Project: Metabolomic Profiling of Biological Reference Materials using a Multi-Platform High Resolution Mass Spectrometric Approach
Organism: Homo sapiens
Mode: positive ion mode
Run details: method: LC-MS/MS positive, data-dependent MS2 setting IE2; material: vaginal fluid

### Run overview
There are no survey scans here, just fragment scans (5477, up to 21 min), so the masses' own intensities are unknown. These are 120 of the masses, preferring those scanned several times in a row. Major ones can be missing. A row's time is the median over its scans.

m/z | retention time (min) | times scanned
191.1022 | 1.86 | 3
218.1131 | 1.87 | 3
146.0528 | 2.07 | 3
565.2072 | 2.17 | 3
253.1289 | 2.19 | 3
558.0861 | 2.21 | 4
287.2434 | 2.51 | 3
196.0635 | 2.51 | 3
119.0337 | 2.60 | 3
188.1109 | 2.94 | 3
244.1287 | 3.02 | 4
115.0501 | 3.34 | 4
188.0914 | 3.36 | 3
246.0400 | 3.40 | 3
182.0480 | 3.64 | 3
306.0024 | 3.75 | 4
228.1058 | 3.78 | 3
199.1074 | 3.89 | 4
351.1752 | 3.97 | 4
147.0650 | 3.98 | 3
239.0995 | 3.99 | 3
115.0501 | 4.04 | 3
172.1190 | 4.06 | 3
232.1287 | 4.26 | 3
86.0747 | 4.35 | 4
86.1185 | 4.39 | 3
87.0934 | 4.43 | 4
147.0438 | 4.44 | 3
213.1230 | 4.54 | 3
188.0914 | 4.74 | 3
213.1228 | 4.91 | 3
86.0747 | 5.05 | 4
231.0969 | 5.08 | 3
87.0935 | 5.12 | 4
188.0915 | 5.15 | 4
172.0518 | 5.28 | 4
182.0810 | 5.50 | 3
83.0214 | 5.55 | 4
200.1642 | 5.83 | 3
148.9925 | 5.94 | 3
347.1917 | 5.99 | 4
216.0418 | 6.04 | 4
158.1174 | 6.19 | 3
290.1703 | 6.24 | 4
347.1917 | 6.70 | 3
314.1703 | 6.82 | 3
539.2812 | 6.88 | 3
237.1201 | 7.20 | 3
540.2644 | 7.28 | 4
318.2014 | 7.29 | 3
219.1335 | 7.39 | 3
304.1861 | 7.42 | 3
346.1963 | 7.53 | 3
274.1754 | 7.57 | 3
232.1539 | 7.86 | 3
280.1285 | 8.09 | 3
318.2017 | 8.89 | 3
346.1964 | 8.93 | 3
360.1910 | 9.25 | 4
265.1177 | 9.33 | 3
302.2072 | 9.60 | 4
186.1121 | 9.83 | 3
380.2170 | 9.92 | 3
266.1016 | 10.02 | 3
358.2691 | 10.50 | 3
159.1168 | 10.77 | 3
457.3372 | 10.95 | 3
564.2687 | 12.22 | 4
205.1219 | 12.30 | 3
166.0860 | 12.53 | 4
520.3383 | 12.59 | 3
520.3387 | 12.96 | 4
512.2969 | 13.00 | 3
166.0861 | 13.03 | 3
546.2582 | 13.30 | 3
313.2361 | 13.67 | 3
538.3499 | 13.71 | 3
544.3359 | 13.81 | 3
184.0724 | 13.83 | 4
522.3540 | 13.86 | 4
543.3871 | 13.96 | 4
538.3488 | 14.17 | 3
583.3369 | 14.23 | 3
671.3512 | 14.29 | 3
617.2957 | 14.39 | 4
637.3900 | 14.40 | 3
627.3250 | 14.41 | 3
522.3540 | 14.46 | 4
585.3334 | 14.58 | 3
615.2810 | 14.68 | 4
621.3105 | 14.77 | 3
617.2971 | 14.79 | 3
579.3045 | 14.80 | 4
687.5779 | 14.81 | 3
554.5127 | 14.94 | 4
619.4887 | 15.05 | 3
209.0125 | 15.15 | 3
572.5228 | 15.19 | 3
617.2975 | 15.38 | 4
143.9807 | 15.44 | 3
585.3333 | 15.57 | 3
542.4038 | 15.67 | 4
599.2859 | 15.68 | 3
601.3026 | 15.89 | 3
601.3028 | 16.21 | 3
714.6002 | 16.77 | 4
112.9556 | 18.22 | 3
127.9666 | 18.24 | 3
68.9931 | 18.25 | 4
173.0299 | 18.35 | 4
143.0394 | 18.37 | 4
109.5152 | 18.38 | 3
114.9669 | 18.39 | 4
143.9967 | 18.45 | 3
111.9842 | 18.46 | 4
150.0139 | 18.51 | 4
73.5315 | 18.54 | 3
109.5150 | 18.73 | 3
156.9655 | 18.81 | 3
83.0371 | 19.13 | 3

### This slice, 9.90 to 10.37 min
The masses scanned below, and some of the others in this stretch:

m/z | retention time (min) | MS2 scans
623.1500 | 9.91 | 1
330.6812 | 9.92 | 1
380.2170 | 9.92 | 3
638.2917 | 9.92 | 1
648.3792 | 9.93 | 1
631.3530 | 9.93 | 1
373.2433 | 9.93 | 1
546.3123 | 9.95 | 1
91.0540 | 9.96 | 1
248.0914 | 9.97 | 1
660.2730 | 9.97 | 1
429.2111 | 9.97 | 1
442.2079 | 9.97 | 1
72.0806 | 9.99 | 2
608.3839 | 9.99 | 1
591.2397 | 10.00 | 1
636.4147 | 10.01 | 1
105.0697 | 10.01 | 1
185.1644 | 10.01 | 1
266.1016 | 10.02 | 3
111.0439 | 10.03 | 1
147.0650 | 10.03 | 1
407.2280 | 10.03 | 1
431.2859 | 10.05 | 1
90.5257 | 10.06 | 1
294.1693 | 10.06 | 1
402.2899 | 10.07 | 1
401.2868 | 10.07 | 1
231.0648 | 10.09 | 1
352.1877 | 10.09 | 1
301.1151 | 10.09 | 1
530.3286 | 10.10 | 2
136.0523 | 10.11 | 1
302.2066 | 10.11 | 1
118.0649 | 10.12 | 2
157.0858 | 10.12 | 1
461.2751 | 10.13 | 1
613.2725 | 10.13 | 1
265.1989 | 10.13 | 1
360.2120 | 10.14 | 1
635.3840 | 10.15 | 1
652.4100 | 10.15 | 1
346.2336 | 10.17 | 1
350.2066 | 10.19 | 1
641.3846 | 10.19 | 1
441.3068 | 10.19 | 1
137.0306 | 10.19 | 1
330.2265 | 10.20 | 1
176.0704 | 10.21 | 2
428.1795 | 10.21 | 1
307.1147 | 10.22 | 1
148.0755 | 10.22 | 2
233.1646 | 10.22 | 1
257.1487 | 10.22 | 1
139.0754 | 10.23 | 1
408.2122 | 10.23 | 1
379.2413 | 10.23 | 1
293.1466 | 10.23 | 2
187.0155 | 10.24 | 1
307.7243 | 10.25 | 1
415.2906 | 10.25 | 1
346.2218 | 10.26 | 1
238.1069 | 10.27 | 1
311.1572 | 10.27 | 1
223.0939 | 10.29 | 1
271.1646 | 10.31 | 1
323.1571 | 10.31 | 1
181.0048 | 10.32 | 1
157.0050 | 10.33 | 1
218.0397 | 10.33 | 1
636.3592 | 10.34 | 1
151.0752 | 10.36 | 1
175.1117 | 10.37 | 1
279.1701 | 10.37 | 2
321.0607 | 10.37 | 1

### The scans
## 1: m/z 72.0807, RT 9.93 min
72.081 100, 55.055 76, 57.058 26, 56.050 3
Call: Ion formula C4H10N+; adduct and structure open. Possibly formed in the source. (p = 1.00).
Peaks:
- 55.055 = C4H7+
- 56.050 = C3H6N+
- 72.081 = C4H10N+ (precursor)

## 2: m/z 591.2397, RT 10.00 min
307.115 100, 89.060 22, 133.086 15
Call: Formula candidates: C34H39O7S+ 0.56; C28H40NaO12+ 0.32. If right, neutral C34H38O7S, [M+H]+. Small ions: 133.086 C6H13O3+, 89.060 C4H9O2+.

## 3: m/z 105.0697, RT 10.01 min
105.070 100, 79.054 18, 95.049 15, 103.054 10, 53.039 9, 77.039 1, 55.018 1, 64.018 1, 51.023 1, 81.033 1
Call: Ion formula C8H9+; adduct and structure open. (p = 1.00).
Peaks:
- 51.023 = C4H3+
- 53.039 = C4H5+
- 77.039 = C6H5+
- 79.054 = C6H7+
- 105.070 = C8H9+ (precursor)

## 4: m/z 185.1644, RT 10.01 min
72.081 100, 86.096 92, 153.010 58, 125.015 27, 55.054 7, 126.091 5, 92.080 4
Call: Ion formula C10H21N2O+; adduct and structure open. (p = 1.00).
Peaks:
- 55.054 = C4H7+
- 72.081 = C4H10N+
- 86.096 = C5H12N+
- 126.091 = C7H12NO+

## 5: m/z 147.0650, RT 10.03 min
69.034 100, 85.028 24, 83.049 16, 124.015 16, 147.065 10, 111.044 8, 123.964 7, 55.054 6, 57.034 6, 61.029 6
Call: Ion formula C6H11O4+; adduct and structure open. (p = 1.00).
Ranked candidates:
- Arabino-2-deoxyhexose, OCC1OC(O)CC(O)C1O as [M+H-H2O]+ 11%
- Isosorbide, OC1COC2C(O)COC12 as [M+H]+ 11%
- 2-[(1R)-1,2-dihydroxyethyl]oxolane-3,4-diol, OCC(O)C1OCC(O)C1O as [M+H-H2O]+ 11%
- 1,5-anhydro-glucitol, OCC1OCC(O)C(O)C1O as [M+H-H2O]+ 10%
- 2-deoxyglucose, O=CCC(O)C(O)C(O)CO as [M+H-H2O]+ 3%
- not listed 54%
Peaks:
- 55.054 = C4H7+
- 57.034 = C3H5O+
- 61.029 = C2H5O2+
- 69.034 = C4H5O+
- 83.049 = C5H7O+
- 85.028 = C4H5O2+
- 111.044 = C6H7O2+
- 147.065 = C6H11O4+ (precursor)

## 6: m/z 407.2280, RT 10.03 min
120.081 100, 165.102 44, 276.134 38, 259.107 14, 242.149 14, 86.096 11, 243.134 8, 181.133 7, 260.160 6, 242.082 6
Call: [M+H]+ of C20H30N4O5; a weak lead is Phe-Gln-Leu, CC(C)CC(NC(=O)C(CCC(N)=O)NC(=O)C(N)Cc1ccccc1)C(=O)O or something close to it. (p = 0.52).
Ranked candidates for C20H30N4O5 [M+H]+:
- Phe-Gln-Leu, CC(C)CC(NC(=O)C(CCC(N)=O)NC(=O)C(N)Cc1ccccc1)C(=O)O 15%
- Phe-Gln-Ile, CCC(C)C(NC(=O)C(CCC(N)=O)NC(=O)C(N)Cc1ccccc1)C(=O)O 8%
- not listed 77%
Peaks:
- 86.096 = C5H12N+
- 120.081 = C8H10N+
- 165.102 = C9H13N2O+
- 181.133 = C10H17N2O+
- 242.149 = C11H20N3O3+
- 243.134 = C11H19N2O4+
- 259.107 = C14H15N2O3+
- 260.160 = C11H22N3O4+
- 276.134 = C14H18N3O3+

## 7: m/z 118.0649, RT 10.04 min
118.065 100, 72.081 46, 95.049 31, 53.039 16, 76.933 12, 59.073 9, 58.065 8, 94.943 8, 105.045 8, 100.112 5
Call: Ion formula C8H8N+; adduct and structure open.

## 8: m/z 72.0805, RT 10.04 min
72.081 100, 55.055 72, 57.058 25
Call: Likely formula C4H9N ([M+H]+, ion C4H10N+). (p = 0.92).
Ranked candidates:
- Pyrrolidine, C1CCNC1 as [M+H]+ 19%
- 1-amino-2-methylpropan-2-ol, CC(C)(O)CN as [M+H-H2O]+ 5%
- not listed 76%
Peaks:
- 55.055 = C4H7+
- 72.081 = C4H10N+ (precursor)

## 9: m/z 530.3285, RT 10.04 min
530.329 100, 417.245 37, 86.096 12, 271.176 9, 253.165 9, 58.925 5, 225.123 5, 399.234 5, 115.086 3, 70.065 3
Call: Likely formula C23H43N7O7 ([M+H]+, ion C23H44N7O7+). (p = 0.93).
Peaks:
- 70.065 = C4H8N+
- 86.096 = C5H12N+
- 115.086 = C5H11N2O+
- 225.123 = C11H17N2O3+
- 253.165 = C12H21N4O2+
- 271.176 = C12H23N4O3+
- 399.234 = C17H31N6O5+
- 417.245 = C17H33N6O6+
- 530.329 = C23H44N7O7+ (precursor)

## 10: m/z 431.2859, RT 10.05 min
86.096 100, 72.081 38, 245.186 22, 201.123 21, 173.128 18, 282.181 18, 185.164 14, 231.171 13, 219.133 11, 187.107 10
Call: Likely formula C20H38N4O6 ([M+H]+, ion C20H39N4O6+). (p = 0.94).
Peaks:
- 72.081 = C4H10N+
- 86.096 = C5H12N+
- 173.128 = C8H17N2O2+
- 185.164 = C10H21N2O+
- 187.107 = C8H15N2O3+
- 201.123 = C9H17N2O3+
- 219.133 = C9H19N2O4+
- 231.171 = C11H23N2O3+
- 245.186 = C12H25N2O3+
- 282.181 = C14H24N3O3+

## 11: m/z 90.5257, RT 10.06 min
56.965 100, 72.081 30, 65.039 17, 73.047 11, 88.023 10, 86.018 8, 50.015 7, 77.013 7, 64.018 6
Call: No annotation.

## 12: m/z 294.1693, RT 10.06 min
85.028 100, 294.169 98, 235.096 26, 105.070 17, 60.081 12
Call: Ion formula C16H24NO4+; adduct and structure open. (p = 1.00).
Peaks:
- 60.081 = C3H10N+
- 85.028 = C4H5O2+
- 105.070 = C8H9+
- 235.096 = C13H15O4+
- 294.169 = C16H24NO4+ (precursor)

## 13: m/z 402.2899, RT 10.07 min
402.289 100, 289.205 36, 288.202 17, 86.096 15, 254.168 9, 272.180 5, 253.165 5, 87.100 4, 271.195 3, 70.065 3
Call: Small ions: 86.096 C5H12N+, 70.065 C4H8N+.

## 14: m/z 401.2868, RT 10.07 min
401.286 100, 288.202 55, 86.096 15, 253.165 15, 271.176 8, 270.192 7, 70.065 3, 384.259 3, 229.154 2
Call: [M+H]+ of C18H36N6O4; a weak lead is Ile-Arg-Leu, CCC(C)C(N)C(=O)NC(CCCN=C(N)N)C(=O)NC(CC(C)C)C(=O)O or something close to it. (p = 0.52).
Peaks:
- 70.065 = C4H8N+
- 86.096 = C5H12N+
- 229.154 = C11H21N2O3+
- 253.165 = C12H21N4O2+
- 270.192 = C12H24N5O2+
- 271.176 = C12H23N4O3+
- 288.202 = C12H26N5O3+
- 384.259 = C18H34N5O4+
- 401.286 = C18H37N6O4+ (precursor)

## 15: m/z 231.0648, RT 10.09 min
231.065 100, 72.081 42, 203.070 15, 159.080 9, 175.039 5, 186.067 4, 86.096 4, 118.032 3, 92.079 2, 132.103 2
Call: Ion formula C13H11O4+; adduct and structure open. A better scan would help confirm this.

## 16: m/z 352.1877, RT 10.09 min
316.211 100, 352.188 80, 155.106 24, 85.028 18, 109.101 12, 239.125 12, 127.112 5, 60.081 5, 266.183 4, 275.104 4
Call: Neutral losses: HCl to 316.211. Small ions: 155.106 C9H15O2+, 127.112 C8H15O+, 109.101 C8H13+, 85.028 C4H5O2+.

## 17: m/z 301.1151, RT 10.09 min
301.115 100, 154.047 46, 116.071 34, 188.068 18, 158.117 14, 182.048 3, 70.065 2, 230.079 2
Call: Best ion formula, uncertain: C14H18N2NaO4+. (p = 0.80). Likely class: Carboxylic acids and derivatives.
Peaks:
- 70.065 = C4H8N+
- 116.071 = C5H10NO2+
- 154.047 = C5H9NNaO3+
- 158.117 = C8H16NO2+
- 188.068 = C9H11NNaO2+
- 230.079 = C11H13NNaO3+
- 301.115 = C14H18N2NaO4+ (precursor)

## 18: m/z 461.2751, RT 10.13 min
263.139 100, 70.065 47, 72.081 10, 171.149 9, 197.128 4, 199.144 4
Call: Likely formula C24H36N4O5 ([M+H]+, ion C24H37N4O5+). (p = 0.99).
Ranked candidates for C24H36N4O5 [M+H]+:
- CC(C)C(N)C(=O)NC(C(=O)N1CCCC1C(=O)NC(Cc1ccccc1)C(=O)O)C(C)C (in silico) 21%
- not listed 79%
Peaks:
- 70.065 = C4H8N+
- 72.081 = C4H10N+
- 171.149 = C9H19N2O+
- 197.128 = C10H17N2O2+
- 199.144 = C10H19N2O2+
- 263.139 = C14H19N2O3+

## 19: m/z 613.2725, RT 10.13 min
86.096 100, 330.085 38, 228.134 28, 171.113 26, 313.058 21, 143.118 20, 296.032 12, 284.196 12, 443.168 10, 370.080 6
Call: Small ions: 171.113 C8H15N2O2+, 143.118 C7H15N2O+, 86.096 C5H12N+.

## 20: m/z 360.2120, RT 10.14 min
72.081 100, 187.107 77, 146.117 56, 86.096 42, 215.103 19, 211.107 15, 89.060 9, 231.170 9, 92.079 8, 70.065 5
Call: Likely formula C16H29N3O6 ([M+H]+, ion C16H30N3O6+). (p = 0.96). Likely class: Polypeptides.
Peaks:
- 70.065 = C4H8N+
- 72.081 = C4H10N+
- 86.096 = C5H12N+
- 89.060 = C4H9O2+
- 146.117 = C7H16NO2+
- 187.107 = C8H15N2O3+
- 211.107 = C10H15N2O3+
- 215.103 = C9H15N2O4+
- 231.170 = C11H23N2O3+

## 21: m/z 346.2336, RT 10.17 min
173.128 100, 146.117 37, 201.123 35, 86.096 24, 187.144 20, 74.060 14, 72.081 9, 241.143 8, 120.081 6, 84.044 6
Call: Likely formula C16H31N3O5 ([M+H]+, ion C16H32N3O5+). (p = 0.96).
Peaks:
- 72.081 = C4H10N+
- 74.060 = C3H8NO+
- 84.044 = C4H6NO+
- 86.096 = C5H12N+
- 120.081 = C8H10N+
- 146.117 = C7H16NO2+
- 173.128 = C8H17N2O2+
- 187.144 = C9H19N2O2+
- 201.123 = C9H17N2O3+
- 241.143 = C13H21O4+

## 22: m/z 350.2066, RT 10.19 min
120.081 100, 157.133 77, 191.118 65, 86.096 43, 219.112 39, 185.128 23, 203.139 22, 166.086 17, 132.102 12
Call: Likely formula C18H27N3O4 ([M+H]+, ion C18H28N3O4+). (p = 0.99).
Ranked candidates for C18H27N3O4 [M+H]+:
- Ala-Phe-Leu, CC(C)CC(NC(=O)C(Cc1ccccc1)NC(=O)C(C)N)C(=O)O 16%
- Ala-Phe-Ile, CCC(C)C(NC(=O)C(Cc1ccccc1)NC(=O)C(C)N)C(=O)O 12%
- not listed 72%
Peaks:
- 86.096 = C5H12N+
- 120.081 = C8H10N+
- 132.102 = C6H14NO2+
- 157.133 = C8H17N2O+
- 166.086 = C9H12NO2+
- 185.128 = C9H17N2O2+
- 191.118 = C11H15N2O+
- 203.139 = C9H19N2O3+
- 219.112 = C12H15N2O2+

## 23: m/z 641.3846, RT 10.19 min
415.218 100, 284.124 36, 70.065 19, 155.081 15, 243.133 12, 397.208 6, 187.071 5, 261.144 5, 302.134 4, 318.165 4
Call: Likely formula C30H52N6O9 ([M+H]+, ion C30H53N6O9+). (p = 0.89).
Peaks:
- 70.065 = C4H8N+
- 155.081 = C7H11N2O2+
- 187.071 = C7H11N2O4+
- 243.133 = C11H19N2O4+
- 261.144 = C11H21N2O5+
- 284.124 = C12H18N3O5+
- 302.134 = C12H20N3O6+
- 318.165 = C13H24N3O6+
- 397.208 = C18H29N4O6+
- 415.218 = C18H31N4O7+

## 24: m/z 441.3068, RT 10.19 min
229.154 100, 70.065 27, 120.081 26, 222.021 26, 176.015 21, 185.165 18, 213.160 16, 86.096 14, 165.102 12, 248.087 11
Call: Likely formula C22H40N4O5 ([M+H]+, ion C22H41N4O5+). (p = 0.93).
Peaks:
- 70.065 = C4H8N+
- 86.096 = C5H12N+
- 120.081 = C8H10N+
- 165.102 = C9H13N2O+
- 185.165 = C10H21N2O+
- 213.160 = C11H21N2O2+
- 229.154 = C11H21N2O3+

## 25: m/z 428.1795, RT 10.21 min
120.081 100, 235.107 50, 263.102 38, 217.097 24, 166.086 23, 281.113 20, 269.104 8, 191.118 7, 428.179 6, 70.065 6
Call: [M+H]+ of C22H25N3O6; a weak lead is Phe-Asp-Phe, NC(Cc1ccccc1)C(=O)NC(CC(=O)O)C(=O)NC(Cc1ccccc1)C(=O)O or something close to it. (p = 0.65).
Peaks:
- 70.065 = C4H8N+
- 120.081 = C8H10N+
- 166.086 = C9H12NO2+
- 191.118 = C11H15N2O+
- 217.097 = C12H13N2O2+
- 235.107 = C12H15N2O3+
- 263.102 = C13H15N2O4+
- 281.113 = C13H17N2O5+
- 428.179 = C22H26N3O6+ (precursor)

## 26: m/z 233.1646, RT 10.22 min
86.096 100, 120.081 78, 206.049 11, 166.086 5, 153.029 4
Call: Best ion formula, uncertain: C14H21N2O+. This ion alone may not settle the call. (p = 0.85).
Peaks:
- 86.096 = C5H12N+
- 120.081 = C8H10N+

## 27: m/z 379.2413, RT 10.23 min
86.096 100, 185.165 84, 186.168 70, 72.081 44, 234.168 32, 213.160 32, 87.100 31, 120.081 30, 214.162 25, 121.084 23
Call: Best ion formula, uncertain: C20H32N3O4+. The selected precursor is its M+1 isotope peak. (p = 0.60)

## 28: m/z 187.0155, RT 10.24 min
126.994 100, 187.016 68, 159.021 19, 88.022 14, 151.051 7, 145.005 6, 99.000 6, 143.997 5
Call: Likely formula C8H7ClO3 ([M+H]+, ion C8H8ClO3+). (p = 0.83).
Ranked candidates for C8H7ClO3 [M+H]+:
- 3-chloro-4-hydroxy-5-methoxybenzaldehyde, COc1cc(C=O)cc(Cl)c1O 18%
- not listed 82%
Peaks:
- 99.000 = C5H4Cl+
- 126.994 = C6H4ClO+
- 145.005 = C6H6ClO2+
- 159.021 = C7H8ClO2+
- 187.016 = C8H8ClO3+ (precursor)

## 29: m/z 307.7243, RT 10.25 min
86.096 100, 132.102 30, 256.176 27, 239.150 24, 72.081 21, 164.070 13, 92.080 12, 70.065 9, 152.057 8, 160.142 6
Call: Small ions: 86.096 C5H12N+, 72.081 C4H10N+, 70.065 C4H8N+.

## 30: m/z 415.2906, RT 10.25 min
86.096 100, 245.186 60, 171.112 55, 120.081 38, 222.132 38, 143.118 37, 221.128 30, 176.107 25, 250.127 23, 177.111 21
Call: Likely formula C20H38N4O5 ([M+H]+, ion C20H39N4O5+). A better scan would help confirm this. (p = 0.91).
Peaks:
- 86.096 = C5H12N+
- 120.081 = C8H10N+
- 143.118 = C7H15N2O+
- 171.112 = C8H15N2O2+
- 176.107 = C11H14NO+
- 221.128 = C12H17N2O2+
- 245.186 = C12H25N2O3+

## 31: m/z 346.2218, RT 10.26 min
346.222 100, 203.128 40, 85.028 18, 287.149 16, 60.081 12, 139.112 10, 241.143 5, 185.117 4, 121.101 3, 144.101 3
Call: acylcarnitine; CAR 10:1;O2; C17H31NO6; [M+H]+.
Peaks:
- 60.081 = C3H10N+
- 85.028 = C4H5O2+
- 121.101 = C9H13+
- 139.112 = C9H15O+
- 144.101 = C7H14NO2+
- 185.117 = C10H17O3+
- 203.128 = C10H19O4+
- 241.143 = C13H21O4+
- 287.149 = C14H23O6+
- 346.222 = C17H32NO6+ (precursor)

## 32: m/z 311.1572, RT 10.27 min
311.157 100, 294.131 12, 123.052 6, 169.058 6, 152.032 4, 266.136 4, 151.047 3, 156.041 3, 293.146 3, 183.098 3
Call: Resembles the [M+Na]+ spectrum of 3-hydroxylauroyl glutamine (CCCCCCCCCC(O)CC(=O)NC(CCC(N)=O)C(=O)O, m/z 367.2203); the precursor differs by -C4H8. So [M+Na]+ of C13H24N2O5. Reads as C4H8 fewer (shorter chain). The formula is firmer than the structure.
Peaks:
- 123.052 = C4H8N2NaO+
- 151.047 = C5H8N2NaO2+
- 152.032 = C5H7NNaO3+
- 169.058 = C5H10N2NaO3+
- 266.136 = C12H21NNaO4+
- 293.146 = C13H22N2NaO4+
- 294.131 = C13H21NNaO5+
- 311.157 = C13H24N2NaO5+ (precursor)

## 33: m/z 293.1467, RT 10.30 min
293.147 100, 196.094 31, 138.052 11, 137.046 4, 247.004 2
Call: Likely formula C13H22N2O4 ([M+Na]+, ion C13H22N2NaO4+). (p = 0.97).
Ranked candidates for C13H22N2O4 [M+Na]+:
- CCC(C)C(NC(C)=O)C(=O)N1CCCC1C(=O)O (in silico) 6%
- CC(=O)NC(CC(C)C)C(=O)N1CCCC1C(=O)O 4%
- not listed 90%
Peaks:
- 138.052 = C5H9NNaO2+
- 196.094 = C8H15NNaO3+
- 293.147 = C13H22N2NaO4+ (precursor)

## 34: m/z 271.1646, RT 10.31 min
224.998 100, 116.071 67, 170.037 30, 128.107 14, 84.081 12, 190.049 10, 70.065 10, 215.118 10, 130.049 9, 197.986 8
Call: Elutes with scan 33, and together they fit one molecule, C13H22N2O4, as [M+Na]+ there and [M+H]+ here. So this ion is probably C13H23N2O4+.

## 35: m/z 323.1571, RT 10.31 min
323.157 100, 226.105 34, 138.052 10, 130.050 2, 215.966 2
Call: Likely formula C14H24N2O5 ([M+Na]+, ion C14H24N2NaO5+). (p = 0.75). Likely class: Carboxylic acids and derivatives.
Peaks:
- 130.050 = C5H8NO3+
- 138.052 = C5H9NNaO2+
- 226.105 = C9H17NNaO4+
- 323.157 = C14H24N2NaO5+ (precursor)

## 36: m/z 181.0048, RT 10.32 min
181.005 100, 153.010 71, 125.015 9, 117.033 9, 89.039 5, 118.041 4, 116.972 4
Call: Ion formula C9H6ClO2+; adduct and structure open. (p = 0.98).
Peaks:
- 89.039 = C7H5+
- 117.033 = C8H5O+
- 125.015 = C7H6Cl+
- 153.010 = C8H6ClO+
- 181.005 = C9H6ClO2+ (precursor)

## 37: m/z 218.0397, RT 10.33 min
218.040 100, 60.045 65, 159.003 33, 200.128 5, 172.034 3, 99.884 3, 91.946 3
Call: Formula candidates: C9H13ClNOS+ 0.14; C8H13NO2PS+ 0.09. Small ions: 60.045 C2H6NO+.

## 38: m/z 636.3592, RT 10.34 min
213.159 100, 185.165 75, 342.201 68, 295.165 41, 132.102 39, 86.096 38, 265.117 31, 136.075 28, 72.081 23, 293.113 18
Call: Likely formula C31H49N5O9 ([M+H]+, ion C31H50N5O9+). (p = 0.97).
Peaks:
- 72.081 = C4H10N+
- 86.096 = C5H12N+
- 132.102 = C6H14NO2+
- 136.075 = C8H10NO+
- 185.165 = C10H21N2O+
- 213.159 = C11H21N2O2+
- 265.117 = C13H17N2O4+
- 293.113 = C14H17N2O5+
- 295.165 = C15H23N2O4+
- 342.201 = C16H28N3O5+

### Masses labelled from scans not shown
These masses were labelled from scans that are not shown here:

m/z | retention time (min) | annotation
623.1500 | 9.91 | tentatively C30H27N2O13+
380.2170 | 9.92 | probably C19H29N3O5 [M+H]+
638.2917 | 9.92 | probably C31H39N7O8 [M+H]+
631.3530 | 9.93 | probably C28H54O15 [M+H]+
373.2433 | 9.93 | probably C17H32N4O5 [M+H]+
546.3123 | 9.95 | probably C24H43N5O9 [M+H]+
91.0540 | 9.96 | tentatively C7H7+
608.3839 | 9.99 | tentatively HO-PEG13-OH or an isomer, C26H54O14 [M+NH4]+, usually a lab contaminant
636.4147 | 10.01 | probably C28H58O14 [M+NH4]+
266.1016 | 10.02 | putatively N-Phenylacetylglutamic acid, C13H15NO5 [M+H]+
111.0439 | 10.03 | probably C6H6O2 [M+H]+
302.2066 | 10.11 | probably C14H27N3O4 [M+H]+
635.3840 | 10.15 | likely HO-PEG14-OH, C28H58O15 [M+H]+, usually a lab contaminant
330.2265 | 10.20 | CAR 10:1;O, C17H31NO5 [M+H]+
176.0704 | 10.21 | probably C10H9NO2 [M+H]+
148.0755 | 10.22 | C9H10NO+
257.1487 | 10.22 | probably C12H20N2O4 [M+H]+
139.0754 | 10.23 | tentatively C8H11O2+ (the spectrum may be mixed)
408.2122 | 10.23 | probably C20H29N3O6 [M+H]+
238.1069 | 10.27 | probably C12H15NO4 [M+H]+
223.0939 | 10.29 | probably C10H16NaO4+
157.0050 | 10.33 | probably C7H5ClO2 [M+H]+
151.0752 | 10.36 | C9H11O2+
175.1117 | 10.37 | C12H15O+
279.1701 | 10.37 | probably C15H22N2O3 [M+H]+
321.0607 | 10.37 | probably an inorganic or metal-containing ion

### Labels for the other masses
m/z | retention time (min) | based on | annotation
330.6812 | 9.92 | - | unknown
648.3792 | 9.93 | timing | probably [M+NH4]+ of the molecule that gives 631.3530 (C28H54O15)
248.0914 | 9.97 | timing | probably [M+H-H2O]+ of the molecule that gives 266.1016 (putatively N-Phenylacetylglutamic acid)
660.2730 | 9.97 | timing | probably [M+Na]+ of the molecule that gives 638.2917 (C31H39N7O8)
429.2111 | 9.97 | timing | probably [M+Na]+ of the molecule that gives 407.2280 (tentatively Phe-Gln-Leu or an isomer)
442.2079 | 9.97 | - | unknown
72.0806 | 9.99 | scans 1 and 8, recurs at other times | probably C4H9N [M+H]+ (perhaps background, or a peak's tail)
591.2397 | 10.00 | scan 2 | unknown
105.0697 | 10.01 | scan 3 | C8H9+
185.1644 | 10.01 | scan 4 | C10H21N2O+
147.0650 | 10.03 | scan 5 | C6H11O4+
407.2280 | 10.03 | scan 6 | tentatively Phe-Gln-Leu or an isomer, C20H30N4O5 [M+H]+
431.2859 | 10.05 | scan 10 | probably C20H38N4O6 [M+H]+
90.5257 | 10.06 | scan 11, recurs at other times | unknown (perhaps background, or a peak's tail)
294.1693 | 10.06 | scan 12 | C16H24NO4+
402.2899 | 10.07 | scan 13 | unknown
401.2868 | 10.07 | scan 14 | tentatively Ile-Arg-Leu or an isomer, C18H36N6O4 [M+H]+
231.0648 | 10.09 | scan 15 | probably C13H11O4+
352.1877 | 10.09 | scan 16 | unknown
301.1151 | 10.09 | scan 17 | tentatively C14H18N2NaO4+
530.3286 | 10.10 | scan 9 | probably C23H43N7O7 [M+H]+
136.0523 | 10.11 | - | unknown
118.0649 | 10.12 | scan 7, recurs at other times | probably C8H8N+ (perhaps background, or a peak's tail)
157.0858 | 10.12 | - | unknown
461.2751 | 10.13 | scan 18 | probably C24H36N4O5 [M+H]+
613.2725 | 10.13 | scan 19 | unknown
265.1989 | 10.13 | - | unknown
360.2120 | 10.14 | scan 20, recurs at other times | probably C16H29N3O6 [M+H]+ (perhaps background, or a peak's tail)
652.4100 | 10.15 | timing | probably [M+NH4]+ of the molecule that gives 635.3840 (likely HO-PEG14-OH), usually a lab contaminant
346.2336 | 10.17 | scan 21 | probably C16H31N3O5 [M+H]+
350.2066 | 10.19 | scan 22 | probably C18H27N3O4 [M+H]+
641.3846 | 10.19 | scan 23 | probably C30H52N6O9 [M+H]+
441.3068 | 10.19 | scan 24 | probably C22H40N4O5 [M+H]+
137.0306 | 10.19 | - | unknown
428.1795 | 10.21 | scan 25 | tentatively Phe-Asp-Phe or an isomer, C22H25N3O6 [M+H]+
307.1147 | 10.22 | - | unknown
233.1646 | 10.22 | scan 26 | tentatively C14H21N2O+
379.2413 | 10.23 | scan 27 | perhaps an isotope peak of C20H32N3O4+
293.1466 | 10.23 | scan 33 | probably C13H22N2O4 [M+Na]+
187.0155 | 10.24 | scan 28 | probably C8H7ClO3 [M+H]+
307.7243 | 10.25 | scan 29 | unknown
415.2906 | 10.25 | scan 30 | probably C20H38N4O5 [M+H]+
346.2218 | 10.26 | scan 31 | CAR 10:1;O2, C17H31NO6 [M+H]+
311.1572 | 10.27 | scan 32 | probably C13H24N2O5 [M+Na]+
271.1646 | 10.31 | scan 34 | tentatively C13H23N2O4+
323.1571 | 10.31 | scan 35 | probably C14H24N2O5 [M+Na]+
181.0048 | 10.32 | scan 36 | C9H6ClO2+
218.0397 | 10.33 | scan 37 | unknown
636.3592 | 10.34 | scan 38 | probably C31H49N5O9 [M+H]+

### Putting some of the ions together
- At 9.92 min, 2 masses probably come from one molecule, C31H39N7O8: 638.2917 [M+H]+ and 660.2730 [M+Na]+.
- At 9.93 min, 2 masses probably come from one molecule, C28H54O15: 631.3530 [M+H]+ and 648.3792 [M+NH4]+.
- At 10.02 min, 2 masses probably come from one molecule, putatively N-Phenylacetylglutamic acid (C13H15NO5): 266.1016 [M+H]+ and 248.0914 [M+H-H2O]+.
- At 10.03 min, 2 masses probably come from one molecule, tentatively Phe-Gln-Leu or an isomer (C20H30N4O5): 407.2280 [M+H]+ and 429.2111 [M+Na]+.
- At 10.15 min, 2 masses probably come from one molecule, likely HO-PEG14-OH (C28H58O15), usually a lab contaminant: 635.3840 [M+H]+ and 652.4100 [M+NH4]+.